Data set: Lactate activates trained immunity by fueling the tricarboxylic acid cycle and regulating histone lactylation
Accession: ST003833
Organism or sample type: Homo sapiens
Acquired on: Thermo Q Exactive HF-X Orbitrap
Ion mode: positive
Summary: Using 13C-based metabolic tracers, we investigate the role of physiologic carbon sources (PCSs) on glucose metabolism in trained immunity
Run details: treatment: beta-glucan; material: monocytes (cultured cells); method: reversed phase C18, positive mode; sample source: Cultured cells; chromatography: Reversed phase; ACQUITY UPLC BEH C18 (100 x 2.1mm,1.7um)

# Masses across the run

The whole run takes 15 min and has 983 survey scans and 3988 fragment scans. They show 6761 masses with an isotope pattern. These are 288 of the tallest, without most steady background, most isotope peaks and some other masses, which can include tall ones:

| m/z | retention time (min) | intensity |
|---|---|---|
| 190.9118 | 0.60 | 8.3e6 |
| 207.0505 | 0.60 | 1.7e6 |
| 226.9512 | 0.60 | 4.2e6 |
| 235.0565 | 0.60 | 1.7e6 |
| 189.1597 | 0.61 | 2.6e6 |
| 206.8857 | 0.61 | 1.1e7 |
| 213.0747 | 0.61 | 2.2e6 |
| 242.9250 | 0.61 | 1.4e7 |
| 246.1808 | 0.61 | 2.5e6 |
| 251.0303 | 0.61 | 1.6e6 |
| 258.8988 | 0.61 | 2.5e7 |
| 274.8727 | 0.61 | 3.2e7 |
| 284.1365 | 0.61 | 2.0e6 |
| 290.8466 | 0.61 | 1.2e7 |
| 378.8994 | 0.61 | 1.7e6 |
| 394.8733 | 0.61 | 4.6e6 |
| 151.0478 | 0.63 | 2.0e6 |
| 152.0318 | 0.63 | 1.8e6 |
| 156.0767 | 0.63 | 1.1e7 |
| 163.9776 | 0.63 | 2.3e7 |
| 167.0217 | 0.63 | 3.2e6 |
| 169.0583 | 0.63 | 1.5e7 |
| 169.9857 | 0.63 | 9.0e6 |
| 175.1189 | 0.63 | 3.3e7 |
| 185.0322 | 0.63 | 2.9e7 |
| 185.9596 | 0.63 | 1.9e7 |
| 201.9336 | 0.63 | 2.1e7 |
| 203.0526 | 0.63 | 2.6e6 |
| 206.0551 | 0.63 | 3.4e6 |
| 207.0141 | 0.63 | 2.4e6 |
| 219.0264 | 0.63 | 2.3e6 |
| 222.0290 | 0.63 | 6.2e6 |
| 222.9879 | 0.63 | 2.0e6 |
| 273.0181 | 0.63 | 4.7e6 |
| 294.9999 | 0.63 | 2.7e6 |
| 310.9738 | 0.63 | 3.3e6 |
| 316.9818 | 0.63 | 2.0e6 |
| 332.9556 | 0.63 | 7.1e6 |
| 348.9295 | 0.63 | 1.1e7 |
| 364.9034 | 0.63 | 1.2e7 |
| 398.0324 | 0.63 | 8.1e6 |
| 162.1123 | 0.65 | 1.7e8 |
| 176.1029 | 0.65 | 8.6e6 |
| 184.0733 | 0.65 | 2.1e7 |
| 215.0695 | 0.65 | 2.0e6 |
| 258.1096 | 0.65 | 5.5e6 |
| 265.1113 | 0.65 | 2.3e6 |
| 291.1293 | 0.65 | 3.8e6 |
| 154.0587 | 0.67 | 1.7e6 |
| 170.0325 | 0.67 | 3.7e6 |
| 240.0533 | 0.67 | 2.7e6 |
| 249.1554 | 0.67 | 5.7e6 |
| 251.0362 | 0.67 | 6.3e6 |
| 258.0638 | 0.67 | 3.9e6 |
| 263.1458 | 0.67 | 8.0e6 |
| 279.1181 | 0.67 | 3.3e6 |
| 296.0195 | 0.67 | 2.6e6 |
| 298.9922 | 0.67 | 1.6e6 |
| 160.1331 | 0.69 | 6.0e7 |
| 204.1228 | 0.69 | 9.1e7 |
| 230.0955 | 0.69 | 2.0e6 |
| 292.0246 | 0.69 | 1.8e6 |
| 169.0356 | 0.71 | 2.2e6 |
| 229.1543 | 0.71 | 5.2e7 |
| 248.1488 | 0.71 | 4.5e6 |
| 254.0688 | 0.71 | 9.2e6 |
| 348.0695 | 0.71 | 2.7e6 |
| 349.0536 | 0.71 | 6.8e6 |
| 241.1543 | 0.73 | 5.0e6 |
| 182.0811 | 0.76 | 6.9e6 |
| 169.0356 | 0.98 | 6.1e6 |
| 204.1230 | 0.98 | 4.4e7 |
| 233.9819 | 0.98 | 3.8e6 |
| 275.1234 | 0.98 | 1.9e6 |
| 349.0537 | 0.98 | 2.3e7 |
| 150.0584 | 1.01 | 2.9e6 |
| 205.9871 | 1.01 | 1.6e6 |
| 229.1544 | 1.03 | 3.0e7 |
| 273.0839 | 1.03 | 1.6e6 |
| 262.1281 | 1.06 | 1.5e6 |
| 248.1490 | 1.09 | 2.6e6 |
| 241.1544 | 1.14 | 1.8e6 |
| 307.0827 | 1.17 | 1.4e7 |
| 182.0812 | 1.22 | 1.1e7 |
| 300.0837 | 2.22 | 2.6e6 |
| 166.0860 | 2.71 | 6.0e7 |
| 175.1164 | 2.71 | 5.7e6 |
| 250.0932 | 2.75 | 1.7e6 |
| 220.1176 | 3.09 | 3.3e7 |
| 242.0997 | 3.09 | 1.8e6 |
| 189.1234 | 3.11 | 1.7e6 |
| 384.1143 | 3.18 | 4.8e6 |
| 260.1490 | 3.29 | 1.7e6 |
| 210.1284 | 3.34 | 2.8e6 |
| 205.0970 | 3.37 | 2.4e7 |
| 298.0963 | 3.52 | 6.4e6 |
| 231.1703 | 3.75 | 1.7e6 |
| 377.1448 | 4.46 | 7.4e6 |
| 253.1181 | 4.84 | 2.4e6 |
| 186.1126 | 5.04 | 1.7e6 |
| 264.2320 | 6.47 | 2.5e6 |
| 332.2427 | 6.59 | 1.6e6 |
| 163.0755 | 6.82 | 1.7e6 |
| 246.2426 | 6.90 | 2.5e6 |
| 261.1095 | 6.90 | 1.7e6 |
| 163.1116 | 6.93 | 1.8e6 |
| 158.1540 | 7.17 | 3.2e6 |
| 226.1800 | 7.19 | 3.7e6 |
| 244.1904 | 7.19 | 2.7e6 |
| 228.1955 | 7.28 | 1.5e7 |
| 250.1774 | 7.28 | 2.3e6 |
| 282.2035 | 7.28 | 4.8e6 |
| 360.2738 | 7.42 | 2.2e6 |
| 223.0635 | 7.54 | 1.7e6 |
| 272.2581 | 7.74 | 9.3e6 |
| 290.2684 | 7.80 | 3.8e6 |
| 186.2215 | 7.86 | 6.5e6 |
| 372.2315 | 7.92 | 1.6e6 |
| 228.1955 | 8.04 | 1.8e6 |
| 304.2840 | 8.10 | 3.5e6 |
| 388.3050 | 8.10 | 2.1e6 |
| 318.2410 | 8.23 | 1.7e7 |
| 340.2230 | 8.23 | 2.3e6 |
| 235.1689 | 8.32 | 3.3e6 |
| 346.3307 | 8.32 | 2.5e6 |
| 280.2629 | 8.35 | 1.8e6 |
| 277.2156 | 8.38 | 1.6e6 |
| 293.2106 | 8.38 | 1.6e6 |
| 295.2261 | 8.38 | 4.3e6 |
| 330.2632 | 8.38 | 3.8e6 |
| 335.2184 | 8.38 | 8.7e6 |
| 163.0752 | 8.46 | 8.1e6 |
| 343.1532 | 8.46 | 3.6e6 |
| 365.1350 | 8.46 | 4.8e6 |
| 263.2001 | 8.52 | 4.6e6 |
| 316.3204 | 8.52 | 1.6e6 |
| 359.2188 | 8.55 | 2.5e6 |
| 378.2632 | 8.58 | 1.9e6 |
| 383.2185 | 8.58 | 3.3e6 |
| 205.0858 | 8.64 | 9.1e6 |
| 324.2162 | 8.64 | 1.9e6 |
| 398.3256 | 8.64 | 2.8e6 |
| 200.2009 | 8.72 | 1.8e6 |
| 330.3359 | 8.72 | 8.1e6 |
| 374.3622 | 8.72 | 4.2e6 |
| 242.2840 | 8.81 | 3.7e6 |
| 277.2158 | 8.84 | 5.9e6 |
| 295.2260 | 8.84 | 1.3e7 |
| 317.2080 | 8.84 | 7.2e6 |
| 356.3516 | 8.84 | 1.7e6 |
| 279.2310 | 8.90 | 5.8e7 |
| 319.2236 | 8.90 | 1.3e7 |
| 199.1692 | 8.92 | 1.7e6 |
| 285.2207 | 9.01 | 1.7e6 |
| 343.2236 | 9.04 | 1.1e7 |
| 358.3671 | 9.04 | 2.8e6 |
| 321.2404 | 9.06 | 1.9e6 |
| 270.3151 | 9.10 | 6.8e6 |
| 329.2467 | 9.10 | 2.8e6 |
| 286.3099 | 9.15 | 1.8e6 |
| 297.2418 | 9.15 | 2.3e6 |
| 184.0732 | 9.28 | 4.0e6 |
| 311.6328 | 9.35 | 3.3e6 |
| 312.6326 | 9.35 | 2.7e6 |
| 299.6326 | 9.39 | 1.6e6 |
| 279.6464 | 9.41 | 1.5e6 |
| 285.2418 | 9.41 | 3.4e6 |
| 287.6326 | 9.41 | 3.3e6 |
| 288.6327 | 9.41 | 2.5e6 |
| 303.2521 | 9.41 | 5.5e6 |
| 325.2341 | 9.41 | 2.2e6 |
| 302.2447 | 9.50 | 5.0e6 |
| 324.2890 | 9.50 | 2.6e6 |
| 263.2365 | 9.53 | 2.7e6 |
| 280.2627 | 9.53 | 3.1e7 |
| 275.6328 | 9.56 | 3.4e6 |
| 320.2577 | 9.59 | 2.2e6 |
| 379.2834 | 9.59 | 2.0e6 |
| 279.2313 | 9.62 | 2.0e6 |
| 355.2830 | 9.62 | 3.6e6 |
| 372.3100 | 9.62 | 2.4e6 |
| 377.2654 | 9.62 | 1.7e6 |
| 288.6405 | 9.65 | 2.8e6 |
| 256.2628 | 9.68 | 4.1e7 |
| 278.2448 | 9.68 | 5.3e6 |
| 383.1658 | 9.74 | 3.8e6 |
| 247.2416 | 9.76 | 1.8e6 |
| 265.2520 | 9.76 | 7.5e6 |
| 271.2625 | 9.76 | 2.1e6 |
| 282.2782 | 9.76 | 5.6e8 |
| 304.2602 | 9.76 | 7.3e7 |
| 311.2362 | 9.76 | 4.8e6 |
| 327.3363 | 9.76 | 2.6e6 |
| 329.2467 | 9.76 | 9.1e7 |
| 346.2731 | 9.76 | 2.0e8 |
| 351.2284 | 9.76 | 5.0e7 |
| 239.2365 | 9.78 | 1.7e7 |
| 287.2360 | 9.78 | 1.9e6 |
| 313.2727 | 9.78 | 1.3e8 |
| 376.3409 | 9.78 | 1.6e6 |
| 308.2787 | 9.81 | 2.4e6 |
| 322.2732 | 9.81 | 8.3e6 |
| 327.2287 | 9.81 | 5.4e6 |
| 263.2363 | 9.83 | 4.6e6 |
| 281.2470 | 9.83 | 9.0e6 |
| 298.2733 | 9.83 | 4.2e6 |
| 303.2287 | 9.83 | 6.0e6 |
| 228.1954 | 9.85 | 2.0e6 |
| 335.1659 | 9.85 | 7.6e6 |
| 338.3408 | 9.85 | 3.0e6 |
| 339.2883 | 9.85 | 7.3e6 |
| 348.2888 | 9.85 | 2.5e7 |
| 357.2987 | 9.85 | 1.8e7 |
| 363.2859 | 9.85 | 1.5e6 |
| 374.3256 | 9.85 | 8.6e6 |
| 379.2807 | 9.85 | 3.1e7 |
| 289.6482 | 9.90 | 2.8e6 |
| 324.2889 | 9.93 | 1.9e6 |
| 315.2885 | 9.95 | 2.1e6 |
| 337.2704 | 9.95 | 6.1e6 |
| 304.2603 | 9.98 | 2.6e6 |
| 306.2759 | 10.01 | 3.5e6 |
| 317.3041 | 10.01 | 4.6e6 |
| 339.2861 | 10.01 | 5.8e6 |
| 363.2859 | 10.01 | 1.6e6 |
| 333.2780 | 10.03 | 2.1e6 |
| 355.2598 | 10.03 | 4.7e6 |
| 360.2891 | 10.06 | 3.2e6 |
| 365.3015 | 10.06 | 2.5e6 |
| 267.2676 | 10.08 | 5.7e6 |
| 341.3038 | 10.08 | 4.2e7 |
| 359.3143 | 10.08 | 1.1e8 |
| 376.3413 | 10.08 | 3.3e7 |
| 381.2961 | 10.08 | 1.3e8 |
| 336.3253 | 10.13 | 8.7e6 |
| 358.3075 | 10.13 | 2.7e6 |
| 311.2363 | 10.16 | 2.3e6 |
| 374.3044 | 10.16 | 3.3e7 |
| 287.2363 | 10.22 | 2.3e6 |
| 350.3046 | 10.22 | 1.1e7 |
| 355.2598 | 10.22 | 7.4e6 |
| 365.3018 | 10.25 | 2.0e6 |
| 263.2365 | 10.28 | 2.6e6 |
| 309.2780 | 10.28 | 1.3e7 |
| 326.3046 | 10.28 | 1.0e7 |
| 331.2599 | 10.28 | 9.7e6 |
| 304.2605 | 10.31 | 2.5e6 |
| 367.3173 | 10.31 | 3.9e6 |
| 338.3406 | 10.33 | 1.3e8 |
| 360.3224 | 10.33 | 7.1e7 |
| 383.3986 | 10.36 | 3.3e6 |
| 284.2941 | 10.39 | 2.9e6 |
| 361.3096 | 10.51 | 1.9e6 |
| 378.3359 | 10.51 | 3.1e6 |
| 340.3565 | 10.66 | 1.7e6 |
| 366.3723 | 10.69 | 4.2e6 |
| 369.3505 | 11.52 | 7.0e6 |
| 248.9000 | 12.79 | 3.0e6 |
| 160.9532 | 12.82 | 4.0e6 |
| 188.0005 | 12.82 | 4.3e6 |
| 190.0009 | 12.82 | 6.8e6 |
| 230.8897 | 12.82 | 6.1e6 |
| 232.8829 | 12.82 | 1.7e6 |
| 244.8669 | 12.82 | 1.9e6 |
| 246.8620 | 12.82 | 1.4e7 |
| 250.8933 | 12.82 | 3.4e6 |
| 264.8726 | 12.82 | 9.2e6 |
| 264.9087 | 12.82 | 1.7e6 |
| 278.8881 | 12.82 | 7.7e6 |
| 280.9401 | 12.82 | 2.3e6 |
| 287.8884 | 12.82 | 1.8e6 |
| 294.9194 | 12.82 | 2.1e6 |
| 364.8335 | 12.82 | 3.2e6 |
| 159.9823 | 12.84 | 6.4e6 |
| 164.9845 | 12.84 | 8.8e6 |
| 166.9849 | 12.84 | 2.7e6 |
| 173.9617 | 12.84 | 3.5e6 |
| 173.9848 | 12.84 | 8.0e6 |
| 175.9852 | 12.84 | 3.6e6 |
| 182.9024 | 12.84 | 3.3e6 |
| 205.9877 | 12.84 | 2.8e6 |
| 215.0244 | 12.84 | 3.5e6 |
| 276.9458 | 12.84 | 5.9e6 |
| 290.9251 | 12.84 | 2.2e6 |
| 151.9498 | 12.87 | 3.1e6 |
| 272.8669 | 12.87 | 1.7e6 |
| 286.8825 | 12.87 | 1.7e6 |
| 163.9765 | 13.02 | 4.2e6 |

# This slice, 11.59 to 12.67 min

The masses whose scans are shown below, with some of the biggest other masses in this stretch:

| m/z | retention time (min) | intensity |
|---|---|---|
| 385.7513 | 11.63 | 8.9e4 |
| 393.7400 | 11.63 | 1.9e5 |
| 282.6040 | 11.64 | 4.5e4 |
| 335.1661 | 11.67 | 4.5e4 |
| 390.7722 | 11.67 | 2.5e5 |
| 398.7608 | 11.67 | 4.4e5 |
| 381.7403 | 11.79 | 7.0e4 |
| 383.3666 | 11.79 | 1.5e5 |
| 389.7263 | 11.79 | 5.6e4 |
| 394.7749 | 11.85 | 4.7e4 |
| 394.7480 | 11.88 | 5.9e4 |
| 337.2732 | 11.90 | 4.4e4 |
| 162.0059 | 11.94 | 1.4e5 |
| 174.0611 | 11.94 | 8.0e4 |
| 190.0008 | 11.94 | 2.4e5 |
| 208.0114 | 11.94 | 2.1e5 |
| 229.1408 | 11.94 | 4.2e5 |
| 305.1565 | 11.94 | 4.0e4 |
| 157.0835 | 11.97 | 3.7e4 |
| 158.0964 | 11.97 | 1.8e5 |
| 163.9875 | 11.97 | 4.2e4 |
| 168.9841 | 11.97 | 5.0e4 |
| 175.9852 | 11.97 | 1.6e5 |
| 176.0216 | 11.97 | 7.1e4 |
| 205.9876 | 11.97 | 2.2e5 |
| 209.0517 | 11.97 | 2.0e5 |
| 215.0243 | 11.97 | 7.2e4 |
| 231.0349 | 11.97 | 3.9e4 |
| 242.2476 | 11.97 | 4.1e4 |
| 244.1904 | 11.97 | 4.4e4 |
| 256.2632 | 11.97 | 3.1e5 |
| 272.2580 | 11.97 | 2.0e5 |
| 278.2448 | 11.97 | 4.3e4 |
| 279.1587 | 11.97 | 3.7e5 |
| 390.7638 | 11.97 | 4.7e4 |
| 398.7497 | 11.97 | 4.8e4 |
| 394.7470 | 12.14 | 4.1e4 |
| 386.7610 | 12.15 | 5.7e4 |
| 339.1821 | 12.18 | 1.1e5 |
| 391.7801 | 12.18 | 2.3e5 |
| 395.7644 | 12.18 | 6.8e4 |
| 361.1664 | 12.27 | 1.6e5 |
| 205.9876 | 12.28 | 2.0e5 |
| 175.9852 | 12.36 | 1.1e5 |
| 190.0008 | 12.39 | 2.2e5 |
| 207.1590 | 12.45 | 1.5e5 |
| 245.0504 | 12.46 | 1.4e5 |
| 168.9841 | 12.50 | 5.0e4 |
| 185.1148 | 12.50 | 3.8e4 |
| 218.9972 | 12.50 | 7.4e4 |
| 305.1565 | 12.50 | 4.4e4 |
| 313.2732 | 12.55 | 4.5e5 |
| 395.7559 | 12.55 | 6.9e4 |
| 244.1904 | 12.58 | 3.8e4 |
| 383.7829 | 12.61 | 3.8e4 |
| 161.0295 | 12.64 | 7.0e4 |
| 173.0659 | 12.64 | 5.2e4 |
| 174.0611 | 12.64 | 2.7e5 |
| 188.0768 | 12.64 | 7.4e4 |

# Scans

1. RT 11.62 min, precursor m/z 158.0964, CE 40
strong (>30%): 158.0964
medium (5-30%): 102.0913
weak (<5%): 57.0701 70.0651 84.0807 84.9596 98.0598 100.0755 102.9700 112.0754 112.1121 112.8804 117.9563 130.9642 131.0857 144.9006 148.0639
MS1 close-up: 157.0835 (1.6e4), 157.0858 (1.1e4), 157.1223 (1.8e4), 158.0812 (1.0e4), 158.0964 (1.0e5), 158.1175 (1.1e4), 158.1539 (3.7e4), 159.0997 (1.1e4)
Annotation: Mass differences fit HCN to 131.0857. Small ions: 131.0857 C10H11+.

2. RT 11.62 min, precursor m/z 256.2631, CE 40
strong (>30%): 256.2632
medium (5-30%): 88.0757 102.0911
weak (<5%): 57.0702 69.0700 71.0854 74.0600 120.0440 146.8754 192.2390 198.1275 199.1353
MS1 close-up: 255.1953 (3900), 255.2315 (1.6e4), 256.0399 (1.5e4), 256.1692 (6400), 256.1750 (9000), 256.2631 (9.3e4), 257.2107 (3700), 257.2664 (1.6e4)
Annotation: [M+H]+ of C16H33NO; a weak lead is Palmitamide, CCCCCCCCCCCCCCCC(N)=O or something close to it. Estimated probability 0.66.
Ranked candidates for C16H33NO [M+H]+:
Palmitamide, CCCCCCCCCCCCCCCC(N)=O 0.46
other 0.54
Peak formulas, by exact mass:
57.0702: C4H9+
69.0700: C5H9+
71.0854: C5H11+
74.0600: C3H8NO+
88.0757: C4H10NO+
102.0911: C5H12NO+
256.2632: precursor

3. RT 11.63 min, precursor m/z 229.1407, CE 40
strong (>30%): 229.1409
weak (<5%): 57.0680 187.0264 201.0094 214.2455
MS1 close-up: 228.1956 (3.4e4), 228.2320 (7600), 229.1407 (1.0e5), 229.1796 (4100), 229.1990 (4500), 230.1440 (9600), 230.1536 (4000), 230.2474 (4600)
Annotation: Tentative composition C10H22NaO4+.

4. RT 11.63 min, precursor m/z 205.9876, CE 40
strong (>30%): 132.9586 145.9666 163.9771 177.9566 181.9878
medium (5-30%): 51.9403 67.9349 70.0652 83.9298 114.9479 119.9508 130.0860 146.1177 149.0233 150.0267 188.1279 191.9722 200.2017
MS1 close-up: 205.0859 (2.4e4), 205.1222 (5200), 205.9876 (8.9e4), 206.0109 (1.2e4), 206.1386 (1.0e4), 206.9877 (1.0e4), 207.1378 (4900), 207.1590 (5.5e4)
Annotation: Reads as inorganic or metal-containing ion. Estimated probability 0.80.

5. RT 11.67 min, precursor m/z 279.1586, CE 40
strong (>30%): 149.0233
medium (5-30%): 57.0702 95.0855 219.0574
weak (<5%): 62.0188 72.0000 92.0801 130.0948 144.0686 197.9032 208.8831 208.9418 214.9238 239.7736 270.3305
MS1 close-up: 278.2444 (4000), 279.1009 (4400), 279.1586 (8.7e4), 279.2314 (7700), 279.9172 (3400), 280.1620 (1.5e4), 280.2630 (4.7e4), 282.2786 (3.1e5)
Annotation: Likely formula C16H22O4 ([M+H]+, ion C16H23O4+). Estimated probability 0.85.
Ranked candidates for C16H22O4 [M+H]+:
Dibutyl phthalate, CCCCOC(=O)c1ccccc1C(=O)OCCCC 0.34
Diisobutyl phthalate, CC(C)COC(=O)c1ccccc1C(=O)OCC(C)C 0.09
Octyl hydrogen phthalate, CCCCCCCCOC(=O)c1ccccc1C(=O)O 0.03
other 0.54
Peak formulas, by exact mass:
57.0702: C4H9+
95.0855: C7H11+
149.0233: C8H5O3+

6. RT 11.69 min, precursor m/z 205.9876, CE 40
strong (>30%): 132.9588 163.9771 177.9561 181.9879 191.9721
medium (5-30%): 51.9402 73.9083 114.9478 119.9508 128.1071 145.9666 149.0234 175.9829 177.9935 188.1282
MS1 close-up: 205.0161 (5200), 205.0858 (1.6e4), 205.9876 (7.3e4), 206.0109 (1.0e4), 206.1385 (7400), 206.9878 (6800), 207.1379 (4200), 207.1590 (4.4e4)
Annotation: Reads as inorganic or metal-containing ion. Estimated probability 0.80.

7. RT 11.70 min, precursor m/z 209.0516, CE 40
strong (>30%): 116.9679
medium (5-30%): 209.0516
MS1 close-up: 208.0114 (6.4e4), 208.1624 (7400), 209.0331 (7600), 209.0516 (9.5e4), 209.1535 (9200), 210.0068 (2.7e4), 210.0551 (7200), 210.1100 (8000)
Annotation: Reads as inorganic or metal-containing ion. Estimated probability 0.80.

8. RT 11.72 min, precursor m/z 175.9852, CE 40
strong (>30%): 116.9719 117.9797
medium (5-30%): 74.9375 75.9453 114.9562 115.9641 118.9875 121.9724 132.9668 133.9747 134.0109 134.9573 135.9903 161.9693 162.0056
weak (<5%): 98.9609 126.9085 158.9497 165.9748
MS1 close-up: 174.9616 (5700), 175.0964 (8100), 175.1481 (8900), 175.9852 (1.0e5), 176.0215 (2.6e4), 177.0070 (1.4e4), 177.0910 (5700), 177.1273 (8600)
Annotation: Reads as inorganic or metal-containing ion. Estimated probability 0.80.

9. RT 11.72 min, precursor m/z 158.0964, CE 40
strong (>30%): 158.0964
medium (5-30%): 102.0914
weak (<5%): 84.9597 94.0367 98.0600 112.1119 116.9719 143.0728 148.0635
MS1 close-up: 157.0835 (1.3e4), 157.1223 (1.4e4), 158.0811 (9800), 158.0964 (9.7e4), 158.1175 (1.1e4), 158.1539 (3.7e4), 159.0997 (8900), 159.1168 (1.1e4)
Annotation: No confident match or formula.

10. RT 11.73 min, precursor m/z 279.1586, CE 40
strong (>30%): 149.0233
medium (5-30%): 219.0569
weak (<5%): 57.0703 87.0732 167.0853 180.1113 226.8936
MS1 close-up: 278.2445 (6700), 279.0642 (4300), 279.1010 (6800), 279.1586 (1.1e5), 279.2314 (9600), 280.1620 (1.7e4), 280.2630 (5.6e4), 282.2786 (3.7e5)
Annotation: Likely formula C16H22O4 ([M+H]+, ion C16H23O4+). Estimated probability 0.79. Likely class: Benzene and substituted derivatives. This scan alone may not settle the call.
Ranked candidates for C16H22O4 [M+H]+:
Dibutyl phthalate, CCCCOC(=O)c1ccccc1C(=O)OCCCC 0.30
Diisobutyl phthalate, CC(C)COC(=O)c1ccccc1C(=O)OCC(C)C 0.08
Octyl hydrogen phthalate, CCCCCCCCOC(=O)c1ccccc1C(=O)O 0.03
other 0.59
Peak formulas, by exact mass:
149.0233: C8H5O3+
167.0853: C13H11+

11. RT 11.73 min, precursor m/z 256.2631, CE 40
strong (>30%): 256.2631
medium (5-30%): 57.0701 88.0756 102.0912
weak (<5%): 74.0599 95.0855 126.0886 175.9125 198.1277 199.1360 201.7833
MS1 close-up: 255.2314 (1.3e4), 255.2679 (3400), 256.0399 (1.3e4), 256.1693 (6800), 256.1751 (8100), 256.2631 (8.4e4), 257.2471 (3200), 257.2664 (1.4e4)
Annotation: [M+H]+ of C16H33NO; a weak lead is Palmitamide, CCCCCCCCCCCCCCCC(N)=O or something close to it. Estimated probability 0.53.
Peak formulas, by exact mass:
57.0701: C4H9+
74.0599: C3H8NO+
88.0756: C4H10NO+
95.0855: C7H11+
102.0912: C5H12NO+
256.2631: precursor

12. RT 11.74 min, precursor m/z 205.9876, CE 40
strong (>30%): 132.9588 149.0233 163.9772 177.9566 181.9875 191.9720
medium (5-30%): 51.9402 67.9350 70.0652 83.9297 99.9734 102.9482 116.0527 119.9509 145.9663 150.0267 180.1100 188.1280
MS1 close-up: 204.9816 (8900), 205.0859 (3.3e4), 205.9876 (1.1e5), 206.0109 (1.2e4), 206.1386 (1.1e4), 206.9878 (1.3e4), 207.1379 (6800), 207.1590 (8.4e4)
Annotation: Reads as inorganic or metal-containing ion. Estimated probability 0.80.

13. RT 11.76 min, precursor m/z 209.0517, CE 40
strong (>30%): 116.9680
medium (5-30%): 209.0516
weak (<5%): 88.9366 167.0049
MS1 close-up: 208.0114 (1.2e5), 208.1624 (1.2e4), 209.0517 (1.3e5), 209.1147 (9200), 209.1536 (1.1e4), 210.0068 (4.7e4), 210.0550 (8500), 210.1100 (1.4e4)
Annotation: Reads as inorganic or metal-containing ion. Estimated probability 0.80.

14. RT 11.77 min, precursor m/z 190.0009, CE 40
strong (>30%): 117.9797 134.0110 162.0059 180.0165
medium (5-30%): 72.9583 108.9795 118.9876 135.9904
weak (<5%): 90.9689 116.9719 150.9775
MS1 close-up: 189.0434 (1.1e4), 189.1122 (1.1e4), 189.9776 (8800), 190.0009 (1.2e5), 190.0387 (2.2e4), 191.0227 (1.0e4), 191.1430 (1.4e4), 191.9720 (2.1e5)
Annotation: Probably not a sample metabolite as such: nickel adduct ion, NiC5H10NO3+. Estimated probability 0.84.

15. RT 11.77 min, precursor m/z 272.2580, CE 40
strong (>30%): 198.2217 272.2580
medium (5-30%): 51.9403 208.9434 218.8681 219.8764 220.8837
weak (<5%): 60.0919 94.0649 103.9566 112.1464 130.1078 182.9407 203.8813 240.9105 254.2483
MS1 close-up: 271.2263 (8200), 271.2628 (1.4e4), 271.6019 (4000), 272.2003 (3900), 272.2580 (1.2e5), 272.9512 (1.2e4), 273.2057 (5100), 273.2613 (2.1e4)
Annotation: Likely formula C16H33NO2 ([M+H]+, ion C16H34NO2+). Estimated probability 0.87.
Ranked candidates for C16H33NO2 [M+H]+:
3-(dodecylamino)-2-methylpropanoic acid, CCCCCCCCCCCCNCC(C)C(=O)O 0.10
other 0.90
Peak formulas, by exact mass:
94.0649: C6H8N+
198.2217: C13H28N+ (loss of C3H6O2)
254.2483: C16H32NO+ (loss of H2O)
272.2580: precursor

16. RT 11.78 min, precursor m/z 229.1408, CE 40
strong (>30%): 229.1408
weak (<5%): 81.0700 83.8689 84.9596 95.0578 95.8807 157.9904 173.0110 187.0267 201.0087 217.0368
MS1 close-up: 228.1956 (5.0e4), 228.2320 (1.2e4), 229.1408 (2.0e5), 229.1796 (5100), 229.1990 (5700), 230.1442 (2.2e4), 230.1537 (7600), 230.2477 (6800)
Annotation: Tentative composition C10H22NaO4+. Another ion of the same compound would help confirm this.

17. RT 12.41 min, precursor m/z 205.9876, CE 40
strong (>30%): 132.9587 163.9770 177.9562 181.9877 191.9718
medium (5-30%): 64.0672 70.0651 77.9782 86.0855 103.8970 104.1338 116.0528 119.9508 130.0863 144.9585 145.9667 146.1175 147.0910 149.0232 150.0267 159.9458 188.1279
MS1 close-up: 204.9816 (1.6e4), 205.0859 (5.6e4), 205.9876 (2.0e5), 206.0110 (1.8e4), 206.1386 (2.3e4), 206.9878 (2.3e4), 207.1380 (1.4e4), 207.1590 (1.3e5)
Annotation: Reads as inorganic or metal-containing ion. Estimated probability 0.80.

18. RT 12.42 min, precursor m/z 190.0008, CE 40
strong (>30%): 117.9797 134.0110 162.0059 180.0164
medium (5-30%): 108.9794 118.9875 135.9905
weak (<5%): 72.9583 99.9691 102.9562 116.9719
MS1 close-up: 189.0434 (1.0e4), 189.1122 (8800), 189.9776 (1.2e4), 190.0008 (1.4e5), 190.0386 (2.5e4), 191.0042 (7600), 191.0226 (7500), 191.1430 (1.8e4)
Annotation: Probably not a sample metabolite as such: nickel adduct ion, NiC5H10NO3+. Estimated probability 0.84.

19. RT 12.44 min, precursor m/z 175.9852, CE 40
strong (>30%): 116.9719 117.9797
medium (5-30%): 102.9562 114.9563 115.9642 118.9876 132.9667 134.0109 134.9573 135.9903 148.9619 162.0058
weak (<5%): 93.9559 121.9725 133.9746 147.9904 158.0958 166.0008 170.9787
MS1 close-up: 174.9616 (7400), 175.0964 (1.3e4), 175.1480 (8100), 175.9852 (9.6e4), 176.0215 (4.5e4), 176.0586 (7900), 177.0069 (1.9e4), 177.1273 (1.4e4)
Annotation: Reads as inorganic or metal-containing ion. Estimated probability 0.80.

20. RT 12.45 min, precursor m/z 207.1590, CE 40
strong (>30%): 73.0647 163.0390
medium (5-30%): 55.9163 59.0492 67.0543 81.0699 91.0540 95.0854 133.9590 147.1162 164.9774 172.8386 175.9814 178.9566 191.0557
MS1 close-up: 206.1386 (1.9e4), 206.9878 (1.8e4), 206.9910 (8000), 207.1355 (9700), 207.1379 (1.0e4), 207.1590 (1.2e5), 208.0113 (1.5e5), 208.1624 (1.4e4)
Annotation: Likely formula C10H22O4 ([M+H]+, ion C10H23O4+). Estimated probability 0.81. Likely class: Organooxygen compounds.
Ranked candidates for C10H22O4 [M+H]+:
COCC(C)OCC(C)OCC(C)O 0.14
2-[2-(2-methoxypropoxy)propoxy]propan-1-ol, COC(C)COC(C)COC(C)CO 0.06
other 0.80
Peak formulas, by exact mass:
59.0492: C3H7O+
67.0543: C5H7+
73.0647: C4H9O+
81.0699: C6H9+
91.0540: C7H7+
95.0854: C7H11+

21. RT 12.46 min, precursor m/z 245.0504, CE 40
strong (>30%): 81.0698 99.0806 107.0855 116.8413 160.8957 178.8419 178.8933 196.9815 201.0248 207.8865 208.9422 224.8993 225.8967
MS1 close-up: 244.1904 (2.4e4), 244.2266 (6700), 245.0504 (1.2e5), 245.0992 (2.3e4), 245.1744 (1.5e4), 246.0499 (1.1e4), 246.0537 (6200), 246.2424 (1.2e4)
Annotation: Reads as inorganic or metal-containing ion. Estimated probability 0.65.

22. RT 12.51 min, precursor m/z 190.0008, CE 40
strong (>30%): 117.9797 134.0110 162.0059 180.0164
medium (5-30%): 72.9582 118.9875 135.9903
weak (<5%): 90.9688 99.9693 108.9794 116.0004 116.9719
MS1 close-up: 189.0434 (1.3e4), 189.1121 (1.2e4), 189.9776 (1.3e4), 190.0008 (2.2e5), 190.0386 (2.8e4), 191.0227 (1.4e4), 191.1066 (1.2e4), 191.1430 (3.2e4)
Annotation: Probably not a sample metabolite as such: nickel adduct ion, NiC5H10NO3+. Estimated probability 0.84.

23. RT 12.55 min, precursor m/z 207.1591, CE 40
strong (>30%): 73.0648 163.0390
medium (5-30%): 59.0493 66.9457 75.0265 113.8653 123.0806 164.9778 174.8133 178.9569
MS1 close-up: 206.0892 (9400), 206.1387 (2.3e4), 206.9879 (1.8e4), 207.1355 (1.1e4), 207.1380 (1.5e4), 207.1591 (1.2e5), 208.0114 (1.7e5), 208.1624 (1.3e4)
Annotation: Likely formula C10H22O4 ([M+H]+, ion C10H23O4+). Estimated probability 0.82. Likely class: Organooxygen compounds.
Ranked candidates for C10H22O4 [M+H]+:
COCC(C)OCC(C)OCC(C)O 0.14
2-[2-(2-methoxypropoxy)propoxy]propan-1-ol, COC(C)COC(C)COC(C)CO 0.06
other 0.80
Peak formulas, by exact mass:
59.0493: C3H7O+
73.0648: C4H9O+
123.0806: C8H11O+

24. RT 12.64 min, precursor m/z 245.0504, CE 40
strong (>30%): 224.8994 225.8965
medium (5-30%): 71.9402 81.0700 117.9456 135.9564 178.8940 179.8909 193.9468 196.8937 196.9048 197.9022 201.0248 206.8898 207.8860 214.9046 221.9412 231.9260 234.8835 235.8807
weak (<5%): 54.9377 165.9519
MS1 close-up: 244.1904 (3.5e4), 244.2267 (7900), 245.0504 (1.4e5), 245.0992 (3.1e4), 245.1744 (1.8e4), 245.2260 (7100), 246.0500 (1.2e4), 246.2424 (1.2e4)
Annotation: Reads as inorganic or metal-containing ion. Estimated probability 0.65.

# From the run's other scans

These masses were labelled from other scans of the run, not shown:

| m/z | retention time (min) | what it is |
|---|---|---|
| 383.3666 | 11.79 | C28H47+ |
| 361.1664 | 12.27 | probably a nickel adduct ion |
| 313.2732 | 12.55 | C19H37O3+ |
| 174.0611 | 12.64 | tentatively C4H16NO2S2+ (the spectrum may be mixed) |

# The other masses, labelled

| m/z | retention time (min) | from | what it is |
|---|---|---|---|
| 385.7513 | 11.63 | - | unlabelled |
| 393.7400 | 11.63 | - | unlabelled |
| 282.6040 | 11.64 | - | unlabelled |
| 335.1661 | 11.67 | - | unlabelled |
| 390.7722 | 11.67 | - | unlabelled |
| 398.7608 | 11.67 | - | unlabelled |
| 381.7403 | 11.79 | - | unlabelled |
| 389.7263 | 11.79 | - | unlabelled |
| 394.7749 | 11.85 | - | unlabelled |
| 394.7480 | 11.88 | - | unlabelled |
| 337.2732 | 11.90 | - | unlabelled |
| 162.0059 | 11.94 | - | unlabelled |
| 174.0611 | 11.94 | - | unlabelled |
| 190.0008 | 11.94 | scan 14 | probably a nickel adduct ion |
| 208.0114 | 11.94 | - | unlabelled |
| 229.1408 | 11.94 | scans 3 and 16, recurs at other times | tentatively C10H22NaO4+ (perhaps background, or a peak's tail) |
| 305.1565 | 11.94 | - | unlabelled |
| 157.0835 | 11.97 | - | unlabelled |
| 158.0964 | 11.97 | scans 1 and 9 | unlabelled |
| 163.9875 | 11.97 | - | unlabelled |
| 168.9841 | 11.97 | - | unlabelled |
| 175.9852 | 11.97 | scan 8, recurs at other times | probably an inorganic or metal-containing ion (perhaps background, or a peak's tail) |
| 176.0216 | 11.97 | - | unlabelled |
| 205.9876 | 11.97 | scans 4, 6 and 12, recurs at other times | probably an inorganic or metal-containing ion (perhaps background, or a peak's tail) |
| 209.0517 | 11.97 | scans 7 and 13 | probably an inorganic or metal-containing ion |
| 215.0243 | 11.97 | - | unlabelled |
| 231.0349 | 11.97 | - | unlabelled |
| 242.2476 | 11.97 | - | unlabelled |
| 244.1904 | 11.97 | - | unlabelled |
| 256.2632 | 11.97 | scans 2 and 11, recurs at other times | tentatively Palmitamide or an isomer, C16H33NO [M+H]+, usually a lab contaminant (perhaps background, or a peak's tail) |
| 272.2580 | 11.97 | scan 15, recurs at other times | probably C16H33NO2 [M+H]+ (perhaps background, or a peak's tail) |
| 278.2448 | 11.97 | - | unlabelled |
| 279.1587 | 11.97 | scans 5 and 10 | probably C16H22O4 [M+H]+ |
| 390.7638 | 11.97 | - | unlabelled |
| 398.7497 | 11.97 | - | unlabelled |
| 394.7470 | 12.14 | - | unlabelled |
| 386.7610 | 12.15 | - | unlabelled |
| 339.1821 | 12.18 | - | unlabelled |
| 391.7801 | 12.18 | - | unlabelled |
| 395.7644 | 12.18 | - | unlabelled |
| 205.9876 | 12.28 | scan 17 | probably an inorganic or metal-containing ion |
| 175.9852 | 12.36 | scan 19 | probably an inorganic or metal-containing ion |
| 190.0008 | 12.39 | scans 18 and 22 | probably a nickel adduct ion |
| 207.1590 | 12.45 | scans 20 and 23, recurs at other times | probably C10H22O4 [M+H]+ (perhaps background, or a peak's tail) |
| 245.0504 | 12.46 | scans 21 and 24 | probably an inorganic or metal-containing ion |
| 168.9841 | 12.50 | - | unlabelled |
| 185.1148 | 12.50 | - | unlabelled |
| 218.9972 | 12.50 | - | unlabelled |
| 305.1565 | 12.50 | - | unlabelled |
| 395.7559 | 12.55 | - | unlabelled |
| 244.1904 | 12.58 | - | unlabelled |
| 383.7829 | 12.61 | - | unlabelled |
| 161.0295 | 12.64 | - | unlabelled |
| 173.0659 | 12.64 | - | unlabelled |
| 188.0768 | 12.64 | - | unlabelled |